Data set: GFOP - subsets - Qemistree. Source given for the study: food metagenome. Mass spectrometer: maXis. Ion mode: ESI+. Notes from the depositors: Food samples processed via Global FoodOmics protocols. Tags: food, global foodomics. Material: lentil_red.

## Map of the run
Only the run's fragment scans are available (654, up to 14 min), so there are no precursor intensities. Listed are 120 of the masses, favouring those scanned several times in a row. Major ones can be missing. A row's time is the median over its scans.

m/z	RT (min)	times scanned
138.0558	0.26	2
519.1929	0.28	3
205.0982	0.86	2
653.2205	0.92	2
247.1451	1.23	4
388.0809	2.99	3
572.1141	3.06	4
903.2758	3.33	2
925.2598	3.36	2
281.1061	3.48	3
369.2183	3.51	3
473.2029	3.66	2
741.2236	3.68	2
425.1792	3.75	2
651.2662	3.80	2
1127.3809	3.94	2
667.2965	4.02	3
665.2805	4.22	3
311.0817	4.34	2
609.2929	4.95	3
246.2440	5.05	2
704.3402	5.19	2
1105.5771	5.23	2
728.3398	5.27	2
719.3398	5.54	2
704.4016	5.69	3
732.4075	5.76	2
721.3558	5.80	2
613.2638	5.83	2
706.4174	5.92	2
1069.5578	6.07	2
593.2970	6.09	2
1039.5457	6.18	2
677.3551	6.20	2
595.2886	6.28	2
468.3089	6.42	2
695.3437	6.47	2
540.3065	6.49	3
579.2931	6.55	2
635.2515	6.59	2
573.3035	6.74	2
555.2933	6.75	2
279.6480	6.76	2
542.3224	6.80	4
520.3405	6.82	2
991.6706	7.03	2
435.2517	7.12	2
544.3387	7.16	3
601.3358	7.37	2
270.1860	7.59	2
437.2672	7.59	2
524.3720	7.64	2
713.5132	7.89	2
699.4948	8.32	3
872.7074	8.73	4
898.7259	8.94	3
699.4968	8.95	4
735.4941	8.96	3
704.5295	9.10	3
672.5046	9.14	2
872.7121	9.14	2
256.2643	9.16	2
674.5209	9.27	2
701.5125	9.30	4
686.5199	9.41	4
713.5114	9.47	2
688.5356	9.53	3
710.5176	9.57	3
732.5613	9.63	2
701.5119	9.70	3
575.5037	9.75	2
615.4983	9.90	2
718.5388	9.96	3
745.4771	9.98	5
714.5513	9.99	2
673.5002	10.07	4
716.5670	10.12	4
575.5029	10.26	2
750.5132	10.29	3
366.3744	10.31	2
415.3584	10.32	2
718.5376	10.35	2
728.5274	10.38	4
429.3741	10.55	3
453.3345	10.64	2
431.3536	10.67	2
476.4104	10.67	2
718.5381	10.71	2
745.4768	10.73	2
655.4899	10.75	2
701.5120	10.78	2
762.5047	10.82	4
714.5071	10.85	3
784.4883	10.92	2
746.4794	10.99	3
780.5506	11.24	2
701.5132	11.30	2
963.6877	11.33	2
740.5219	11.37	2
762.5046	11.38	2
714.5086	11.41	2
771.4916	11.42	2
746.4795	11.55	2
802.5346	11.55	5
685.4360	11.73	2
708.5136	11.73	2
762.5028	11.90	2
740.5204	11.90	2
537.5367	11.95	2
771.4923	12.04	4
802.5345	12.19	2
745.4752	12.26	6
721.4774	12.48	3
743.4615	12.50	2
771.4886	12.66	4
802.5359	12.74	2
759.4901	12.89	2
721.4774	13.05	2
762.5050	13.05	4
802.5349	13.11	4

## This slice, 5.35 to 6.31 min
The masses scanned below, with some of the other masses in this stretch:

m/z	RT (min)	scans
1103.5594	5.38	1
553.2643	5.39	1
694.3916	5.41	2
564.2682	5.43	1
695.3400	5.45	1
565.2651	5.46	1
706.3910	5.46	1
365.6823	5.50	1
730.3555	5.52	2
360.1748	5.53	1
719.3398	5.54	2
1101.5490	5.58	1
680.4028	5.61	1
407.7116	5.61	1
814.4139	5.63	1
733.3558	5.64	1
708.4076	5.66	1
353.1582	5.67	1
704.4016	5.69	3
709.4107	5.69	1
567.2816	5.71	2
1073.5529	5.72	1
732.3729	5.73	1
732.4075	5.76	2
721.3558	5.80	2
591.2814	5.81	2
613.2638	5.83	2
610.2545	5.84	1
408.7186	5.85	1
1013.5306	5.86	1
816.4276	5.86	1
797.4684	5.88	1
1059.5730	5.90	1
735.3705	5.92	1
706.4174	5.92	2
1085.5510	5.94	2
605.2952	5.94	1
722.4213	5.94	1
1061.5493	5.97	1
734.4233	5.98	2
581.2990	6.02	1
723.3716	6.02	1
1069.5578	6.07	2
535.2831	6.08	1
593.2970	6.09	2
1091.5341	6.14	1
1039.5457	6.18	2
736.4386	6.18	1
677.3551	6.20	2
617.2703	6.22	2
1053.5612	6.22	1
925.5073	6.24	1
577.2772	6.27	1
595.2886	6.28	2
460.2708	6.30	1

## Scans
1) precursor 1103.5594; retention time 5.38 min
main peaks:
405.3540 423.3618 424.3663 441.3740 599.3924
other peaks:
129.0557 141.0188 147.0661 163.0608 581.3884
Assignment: Ion formula C54H87O23+; adduct and structure open.

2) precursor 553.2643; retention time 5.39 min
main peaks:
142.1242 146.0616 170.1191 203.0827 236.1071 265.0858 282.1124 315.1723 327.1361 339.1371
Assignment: By mass alone: 142.1242 C8H16NO+.

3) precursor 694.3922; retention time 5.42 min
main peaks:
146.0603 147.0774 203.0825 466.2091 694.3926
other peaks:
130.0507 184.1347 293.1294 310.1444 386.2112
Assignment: By mass alone: 130.0507 C5H8NO3+. Tentative formulas, best first: C35H56N3O11+ 0.16.

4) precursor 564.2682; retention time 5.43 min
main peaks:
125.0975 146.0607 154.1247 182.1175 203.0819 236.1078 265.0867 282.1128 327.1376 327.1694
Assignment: By mass alone: 154.1247 C9H16NO+, 125.0975 C8H13O+.

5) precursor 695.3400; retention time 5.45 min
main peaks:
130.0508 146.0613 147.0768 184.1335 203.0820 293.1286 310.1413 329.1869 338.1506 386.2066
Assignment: By mass alone: 147.0768 C5H11N2O3+, 130.0508 C5H8NO3+.

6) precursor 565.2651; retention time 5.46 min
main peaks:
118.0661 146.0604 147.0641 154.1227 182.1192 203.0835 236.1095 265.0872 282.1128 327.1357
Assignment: By mass alone: 118.0661 C8H8N+.

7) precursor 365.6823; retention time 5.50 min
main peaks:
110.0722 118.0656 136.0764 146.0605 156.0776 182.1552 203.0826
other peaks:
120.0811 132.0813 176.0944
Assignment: By mass alone: 132.0813 C9H10N+, 120.0811 C8H10N+, 118.0656 C8H8N+.

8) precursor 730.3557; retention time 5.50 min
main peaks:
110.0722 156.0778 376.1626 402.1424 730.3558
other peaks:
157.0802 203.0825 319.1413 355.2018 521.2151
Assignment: Tentative formulas, best first: C37H52N3O12+ 0.08.

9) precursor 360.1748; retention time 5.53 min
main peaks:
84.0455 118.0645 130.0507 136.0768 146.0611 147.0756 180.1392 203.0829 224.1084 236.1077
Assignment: Likely metal adduct ion. Confidence 0.56.

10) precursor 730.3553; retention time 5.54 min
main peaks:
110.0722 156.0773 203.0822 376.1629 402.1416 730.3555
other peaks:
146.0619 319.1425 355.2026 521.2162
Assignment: Assigned ions: 203.0822 C11H11N2O2+, 156.0773 C6H10N3O2+. Level 4: C36H46F3N7O6 | [M+H]+.

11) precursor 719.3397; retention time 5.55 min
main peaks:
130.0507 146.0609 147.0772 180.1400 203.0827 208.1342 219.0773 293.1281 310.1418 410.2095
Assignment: By mass alone: 147.0772 C5H11N2O3+, 130.0507 C5H8NO3+.

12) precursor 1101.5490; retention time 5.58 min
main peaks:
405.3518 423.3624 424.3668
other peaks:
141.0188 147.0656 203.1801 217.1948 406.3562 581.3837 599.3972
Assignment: Assigned ions: 423.3624 C30H47O+, 405.3518 C30H45+, 147.0656 C6H11O4+. Best ion formula, uncertain: C54H85O23+. Confidence 0.84.

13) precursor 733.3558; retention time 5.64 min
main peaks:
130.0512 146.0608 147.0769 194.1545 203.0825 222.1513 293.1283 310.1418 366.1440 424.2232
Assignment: By mass alone: 147.0769 C5H11N2O3+, 130.0512 C5H8NO3+.

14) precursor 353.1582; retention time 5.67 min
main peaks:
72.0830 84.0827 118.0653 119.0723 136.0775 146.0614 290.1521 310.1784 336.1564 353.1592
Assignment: By mass alone: 136.0775 C8H10NO+, 118.0653 C8H8N+. Often a marker: 136.0775 (tyrosine immonium); isomers are possible.

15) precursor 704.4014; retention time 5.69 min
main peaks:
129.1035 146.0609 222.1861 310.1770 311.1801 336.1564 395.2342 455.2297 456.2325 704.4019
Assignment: By mass alone: 129.1035 C6H13N2O+.

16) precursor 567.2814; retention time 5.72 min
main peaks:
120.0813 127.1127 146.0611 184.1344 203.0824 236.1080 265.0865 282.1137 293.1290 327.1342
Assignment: Fragment formulas: 282.1137 C17H16NO3+, 236.1080 C16H14NO+, 203.0824 C11H11N2O2+, 146.0611 C9H8NO+. Best ion formula, uncertain: C30H39N4O7+. Confidence 0.54.

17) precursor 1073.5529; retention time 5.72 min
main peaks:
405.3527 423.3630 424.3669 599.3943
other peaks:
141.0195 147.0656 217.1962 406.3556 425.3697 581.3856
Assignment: Peaks explained: 599.3943 C36H55O7+, 423.3630 C30H47O+, 405.3527 C30H45+, 217.1962 C16H25+, 147.0656 C6H11O4+, 141.0195 C6H5O4+. Ion C53H85O22+, likely [M+H]+ of C53H84O22; structure open. Confidence 0.82.

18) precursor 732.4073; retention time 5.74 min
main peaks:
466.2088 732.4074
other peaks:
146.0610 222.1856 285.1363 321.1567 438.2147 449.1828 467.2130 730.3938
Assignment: Tentative formulas, best first: C38H58N3O11+ 0.18.

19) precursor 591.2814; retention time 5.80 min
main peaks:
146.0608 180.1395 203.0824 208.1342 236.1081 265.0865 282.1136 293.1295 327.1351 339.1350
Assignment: Best ion formula, uncertain: C32H39N4O7+. Confidence 0.54.

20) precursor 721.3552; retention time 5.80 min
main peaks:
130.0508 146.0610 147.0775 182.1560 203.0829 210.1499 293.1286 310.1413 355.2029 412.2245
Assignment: By mass alone: 130.0508 C5H8NO3+. Tentative formulas, best first: C36H53N2O13+ 0.22.

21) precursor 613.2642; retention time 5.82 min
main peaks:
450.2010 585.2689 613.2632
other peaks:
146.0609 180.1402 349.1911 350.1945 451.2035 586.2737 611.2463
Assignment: Tentative formulas, best first: C28H41N2O13+ 0.18; C32H38N4NaO7+ 0.10.

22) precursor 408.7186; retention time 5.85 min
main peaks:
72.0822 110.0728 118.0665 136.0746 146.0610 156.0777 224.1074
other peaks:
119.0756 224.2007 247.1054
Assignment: By mass alone: 118.0665 C8H8N+, 72.0822 C4H10N+.

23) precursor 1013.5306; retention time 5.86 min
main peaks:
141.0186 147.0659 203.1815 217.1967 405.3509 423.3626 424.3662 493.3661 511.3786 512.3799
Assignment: Ion C51H81O20+, likely [M+H]+ of C51H80O20; structure open. Confidence 0.79. Likely class: Prenol lipids.
Chance of each structure for C51H80O20 [M+H]+:
  CC1OC(OC2C(OC3C(OC4CCC5(C)C(CCC6(C)C5CC=C5C7CC(C)(C)CC(OC=CC(=O)O)C7(C)CCC56C)C4(C)CO)OC(C(=O)O)C(O)C3O)OC(CO)C(O)C2O)C(O)C(O)C1O: 45%
  other: 55%

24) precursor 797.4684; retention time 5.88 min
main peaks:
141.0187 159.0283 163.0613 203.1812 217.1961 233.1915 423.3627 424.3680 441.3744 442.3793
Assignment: [M+H]+ of C42H68O14; a weak lead is Soyasaponin III, CC1(C)CC(O)C2(C)CCC3(C)C(=CCC4C5(C)CCC(OC6OC(C(=O)O)C(O)C(O)C6OC6OC(CO)C(O)C(O)C6O)C(C)(CO)C5CCC43C)C2C1 or something close to it. Confidence 0.69. Likely class: Prenol lipids.

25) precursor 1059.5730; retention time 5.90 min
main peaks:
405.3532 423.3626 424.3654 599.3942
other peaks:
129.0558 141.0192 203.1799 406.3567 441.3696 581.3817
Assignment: Ion C53H87O21+, likely [M+H]+ of C53H86O21; structure open. Confidence 0.87.

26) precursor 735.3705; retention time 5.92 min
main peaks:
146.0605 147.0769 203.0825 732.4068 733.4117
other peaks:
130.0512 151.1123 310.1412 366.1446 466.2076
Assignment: By mass alone: 147.0769 C5H11N2O3+, 130.0512 C5H8NO3+.

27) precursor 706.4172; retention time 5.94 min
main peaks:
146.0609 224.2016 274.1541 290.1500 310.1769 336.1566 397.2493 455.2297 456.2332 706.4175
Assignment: No confident match or formula.

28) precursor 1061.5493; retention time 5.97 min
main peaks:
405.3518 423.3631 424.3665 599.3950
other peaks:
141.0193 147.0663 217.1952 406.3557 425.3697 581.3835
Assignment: Ion C52H85O22+, likely [M+H]+ of C52H84O22; structure open. Confidence 0.84.

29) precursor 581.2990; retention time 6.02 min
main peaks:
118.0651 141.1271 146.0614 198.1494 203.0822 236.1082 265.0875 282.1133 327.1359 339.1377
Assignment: Best ion formula, uncertain: C31H41N4O7+. Confidence 0.74.

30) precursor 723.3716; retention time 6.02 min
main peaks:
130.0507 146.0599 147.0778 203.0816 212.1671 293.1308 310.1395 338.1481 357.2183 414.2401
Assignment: By mass alone: 130.0507 C5H8NO3+.

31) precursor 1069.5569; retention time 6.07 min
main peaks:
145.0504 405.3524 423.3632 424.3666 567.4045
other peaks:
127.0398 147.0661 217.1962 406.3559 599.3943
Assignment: Fragments: 599.3943 C36H55O7+, 423.3632 C30H47O+, 405.3524 C30H45+, 145.0504 C6H9O4+. [M+H]+ of C54H84O21; probably Soyasaponin bg, CC1=C(O)C(=O)CC(OC2CC(C)(C)CC3C4=CCC5C6(C)CCC(OC7OC(C(=O)O)C(O)C(O)C7OC7OC(CO)C(O)C(O)C7OC7OC(C)C(O)C(O)C7O)C(C)(CO)C6CCC5(C)C4(C)CCC23C)O1 or a near isomer. Confidence 0.72.

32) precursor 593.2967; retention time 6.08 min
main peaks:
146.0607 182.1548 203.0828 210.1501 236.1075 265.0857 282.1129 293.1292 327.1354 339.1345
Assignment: Best ion formula, uncertain: C32H41N4O7+. Confidence 0.87.

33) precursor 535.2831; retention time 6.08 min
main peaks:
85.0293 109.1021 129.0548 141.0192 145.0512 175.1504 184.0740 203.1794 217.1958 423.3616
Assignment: By mass alone: 109.1021 C8H13+, 85.0293 C4H5O2+.

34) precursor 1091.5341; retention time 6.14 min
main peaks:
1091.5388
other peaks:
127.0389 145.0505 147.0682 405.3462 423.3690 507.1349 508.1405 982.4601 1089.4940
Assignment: Comes out with scan 31, and together they fit one molecule, C54H84O21, as [M+H]+ there and [M+Na]+ here. Peaks explained: 145.0505 C6H9O4+, 127.0389 C6H7O3+. [M+Na]+ of C54H84O21; a weak lead is Soyasaponin bg, CC1=C(O)C(=O)CC(OC2CC(C)(C)CC3C4=CCC5C6(C)CCC(OC7OC(C(=O)O)C(O)C(O)C7OC7OC(CO)C(O)C(O)C7OC7OC(C)C(O)C(O)C7O)C(C)(CO)C6CCC5(C)C4(C)CCC23C)O1 or something close to it. Confidence 0.70. Likely class: Prenol lipids.

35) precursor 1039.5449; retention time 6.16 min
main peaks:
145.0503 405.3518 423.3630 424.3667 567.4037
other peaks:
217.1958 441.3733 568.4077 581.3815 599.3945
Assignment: Fragment formulas: 599.3945 C36H55O7+, 441.3733 C30H49O2+, 423.3630 C30H47O+, 405.3518 C30H45+, 217.1958 C16H25+, 145.0503 C6H9O4+. [M+H]+ of C53H82O20; probably 3-Rha(1-2)Ara(1-2)GluA-22-DDMP Soyasaponenol B (NMR), CC1=C(O)C(=O)CC(OC2CC(C)(C)CC3C4=CCC5C6(C)CCC(OC7OC(C(=O)O)C(O)C(O)C7OC7OCC(O)C(O)C7OC7OC(C)C(O)C(O)C7O)C(C)(CO)C6CCC5(C)C4(C)CCC23C)O1 or a near isomer. Confidence 0.80. Likely class: Organooxygen compounds.

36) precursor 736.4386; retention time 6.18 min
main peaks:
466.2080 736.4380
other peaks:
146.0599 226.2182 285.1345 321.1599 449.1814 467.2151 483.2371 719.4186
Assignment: Mass differences fit NH3 to 719.4186. Tentative formulas, best first: C34H68NNaO12P+ 0.12.

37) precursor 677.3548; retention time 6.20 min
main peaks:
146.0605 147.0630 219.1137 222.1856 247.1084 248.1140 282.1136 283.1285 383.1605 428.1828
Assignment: No annotation.

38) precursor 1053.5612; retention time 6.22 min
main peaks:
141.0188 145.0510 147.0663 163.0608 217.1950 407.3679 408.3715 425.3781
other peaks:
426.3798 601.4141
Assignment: [M+H-2H2O]+ of C54H88O22; a weak lead is CC1OC(OC2C(OC3C(OC4CCC5(C)C(CCC6(C)C5CC=C5C7CC(C)(C)CC(O)C7(C)CCC56C)C4(C)C)OC(C(=O)O)C(O)C3O)OC(CO)C(O)C2OC2OC(CO)C(O)C(O)C2O)C(O)C(O)C1O or something close to it. Confidence 0.51.
Chance of each structure for C54H88O22 [M+H-2H2O]+:
  CC1OC(OC2C(OC3C(OC4CCC5(C)C(CCC6(C)C5CC=C5C7CC(C)(C)CC(O)C7(C)CCC56C)C4(C)C)OC(C(=O)O)C(O)C3O)OC(CO)C(O)C2OC2OC(CO)C(O)C(O)C2O)C(O)C(O)C1O: 8%
  CC1OC(OC2C(OC3C(OC4CCC5(C)C(CCC6(C)C5CC=C5C7CC(C)(C)CC(OC8OC(CO)C(O)C(O)C8O)C7(C)CCC56C)C4(C)C)OC(C(=O)O)C(O)C3O)OC(CO)C(O)C2O)C(O)C(O)C1O: 5%
  other: 87%

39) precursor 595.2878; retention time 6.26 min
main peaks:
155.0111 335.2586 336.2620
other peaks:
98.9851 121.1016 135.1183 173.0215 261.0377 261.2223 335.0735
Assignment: Assigned ions: 335.2586 C21H35O3+, 261.2223 C18H29O+, 155.0111 C3H8O5P+, 98.9851 H4O4P+. Probably LPI 18:3, C27H47O12P, as [M+H]+. Confidence 0.78.

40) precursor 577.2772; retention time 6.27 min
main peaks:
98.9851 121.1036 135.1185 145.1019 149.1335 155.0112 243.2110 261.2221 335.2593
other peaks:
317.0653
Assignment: Elutes with scan 39, and the two masses fit one molecule, C27H47O12P, as [M+H]+ there and [M+H-H2O]+ here. That would make the ion C27H46O11P+.

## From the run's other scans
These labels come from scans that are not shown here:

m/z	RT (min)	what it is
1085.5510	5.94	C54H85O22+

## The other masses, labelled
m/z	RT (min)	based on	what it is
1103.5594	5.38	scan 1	probably C54H87O23+
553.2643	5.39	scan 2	not assigned
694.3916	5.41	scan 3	not assigned
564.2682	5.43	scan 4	not assigned
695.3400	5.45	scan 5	not assigned
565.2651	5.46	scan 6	not assigned
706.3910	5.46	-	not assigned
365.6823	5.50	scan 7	not assigned
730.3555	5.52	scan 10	probably C36H46F3N7O6 [M+H]+
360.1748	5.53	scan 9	probably a metal adduct ion
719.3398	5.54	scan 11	not assigned
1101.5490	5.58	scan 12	tentatively C54H85O23+
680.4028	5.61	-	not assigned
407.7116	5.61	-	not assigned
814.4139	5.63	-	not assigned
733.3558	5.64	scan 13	not assigned
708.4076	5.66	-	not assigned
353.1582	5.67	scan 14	not assigned
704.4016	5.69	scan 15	not assigned
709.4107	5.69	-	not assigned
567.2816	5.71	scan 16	tentatively C30H39N4O7+
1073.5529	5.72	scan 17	probably C53H84O22 [M+H]+
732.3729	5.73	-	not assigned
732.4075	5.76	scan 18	not assigned
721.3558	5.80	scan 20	not assigned
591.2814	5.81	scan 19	tentatively C32H39N4O7+
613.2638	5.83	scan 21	not assigned
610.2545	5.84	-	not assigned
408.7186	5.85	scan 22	not assigned
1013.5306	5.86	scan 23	probably C51H80O20 [M+H]+
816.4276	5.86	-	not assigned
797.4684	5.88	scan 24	tentatively Soyasaponin III or an isomer, C42H68O14 [M+H]+
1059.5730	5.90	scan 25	probably C53H86O21 [M+H]+
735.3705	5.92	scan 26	not assigned
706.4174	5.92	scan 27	not assigned
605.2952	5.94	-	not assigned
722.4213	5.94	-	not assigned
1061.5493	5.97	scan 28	probably C52H84O22 [M+H]+
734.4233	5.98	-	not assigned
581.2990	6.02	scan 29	tentatively C31H41N4O7+
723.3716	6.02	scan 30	not assigned
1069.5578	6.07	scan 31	likely Soyasaponin bg or an isomer, C54H84O21 [M+H]+
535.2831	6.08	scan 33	not assigned
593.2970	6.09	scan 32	tentatively C32H41N4O7+
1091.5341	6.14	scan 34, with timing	probably [M+Na]+ of the molecule that gives 1069.5578 (likely Soyasaponin bg or an isomer)
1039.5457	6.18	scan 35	likely 3-Rha(1-2)Ara(1-2)GluA-22-DDMP Soyasaponenol B (NMR) or an isomer, C53H82O20 [M+H]+
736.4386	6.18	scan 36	not assigned
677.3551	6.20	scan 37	not assigned
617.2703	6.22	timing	probably [M+Na]+ of the molecule that gives 595.2886 (likely LPI 18:3)
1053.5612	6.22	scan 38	tentatively CC1OC(OC2C(OC3C(OC4CCC5(C)C(CCC6(C)C5CC=C5C7CC(C)(C)CC(O)C7(C)CCC56C)C4(C)C)OC(C(=O)O)C(O)C3O)OC(CO)C(O)C2OC2OC(CO)C(O)C(O)C2O)C(O)C(O)C1O or an isomer, C54H88O22 [M+H-2H2O]+
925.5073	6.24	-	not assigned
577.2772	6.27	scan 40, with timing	probably [M+H-H2O]+ of the molecule that gives 595.2886 (likely LPI 18:3)
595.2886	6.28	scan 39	likely LPI 18:3, C27H47O12P [M+H]+
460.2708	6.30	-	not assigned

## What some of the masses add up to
- At 6.07 min, 2 masses probably come from one molecule, likely Soyasaponin bg or an isomer (C54H84O21): 1069.5578 [M+H]+ and 1091.5341 [M+Na]+.
- At 6.28 min, 3 masses probably come from one molecule, likely LPI 18:3 (C27H47O12P): 595.2886 [M+H]+, 617.2703 [M+Na]+ and 577.2772 [M+H-H2O]+.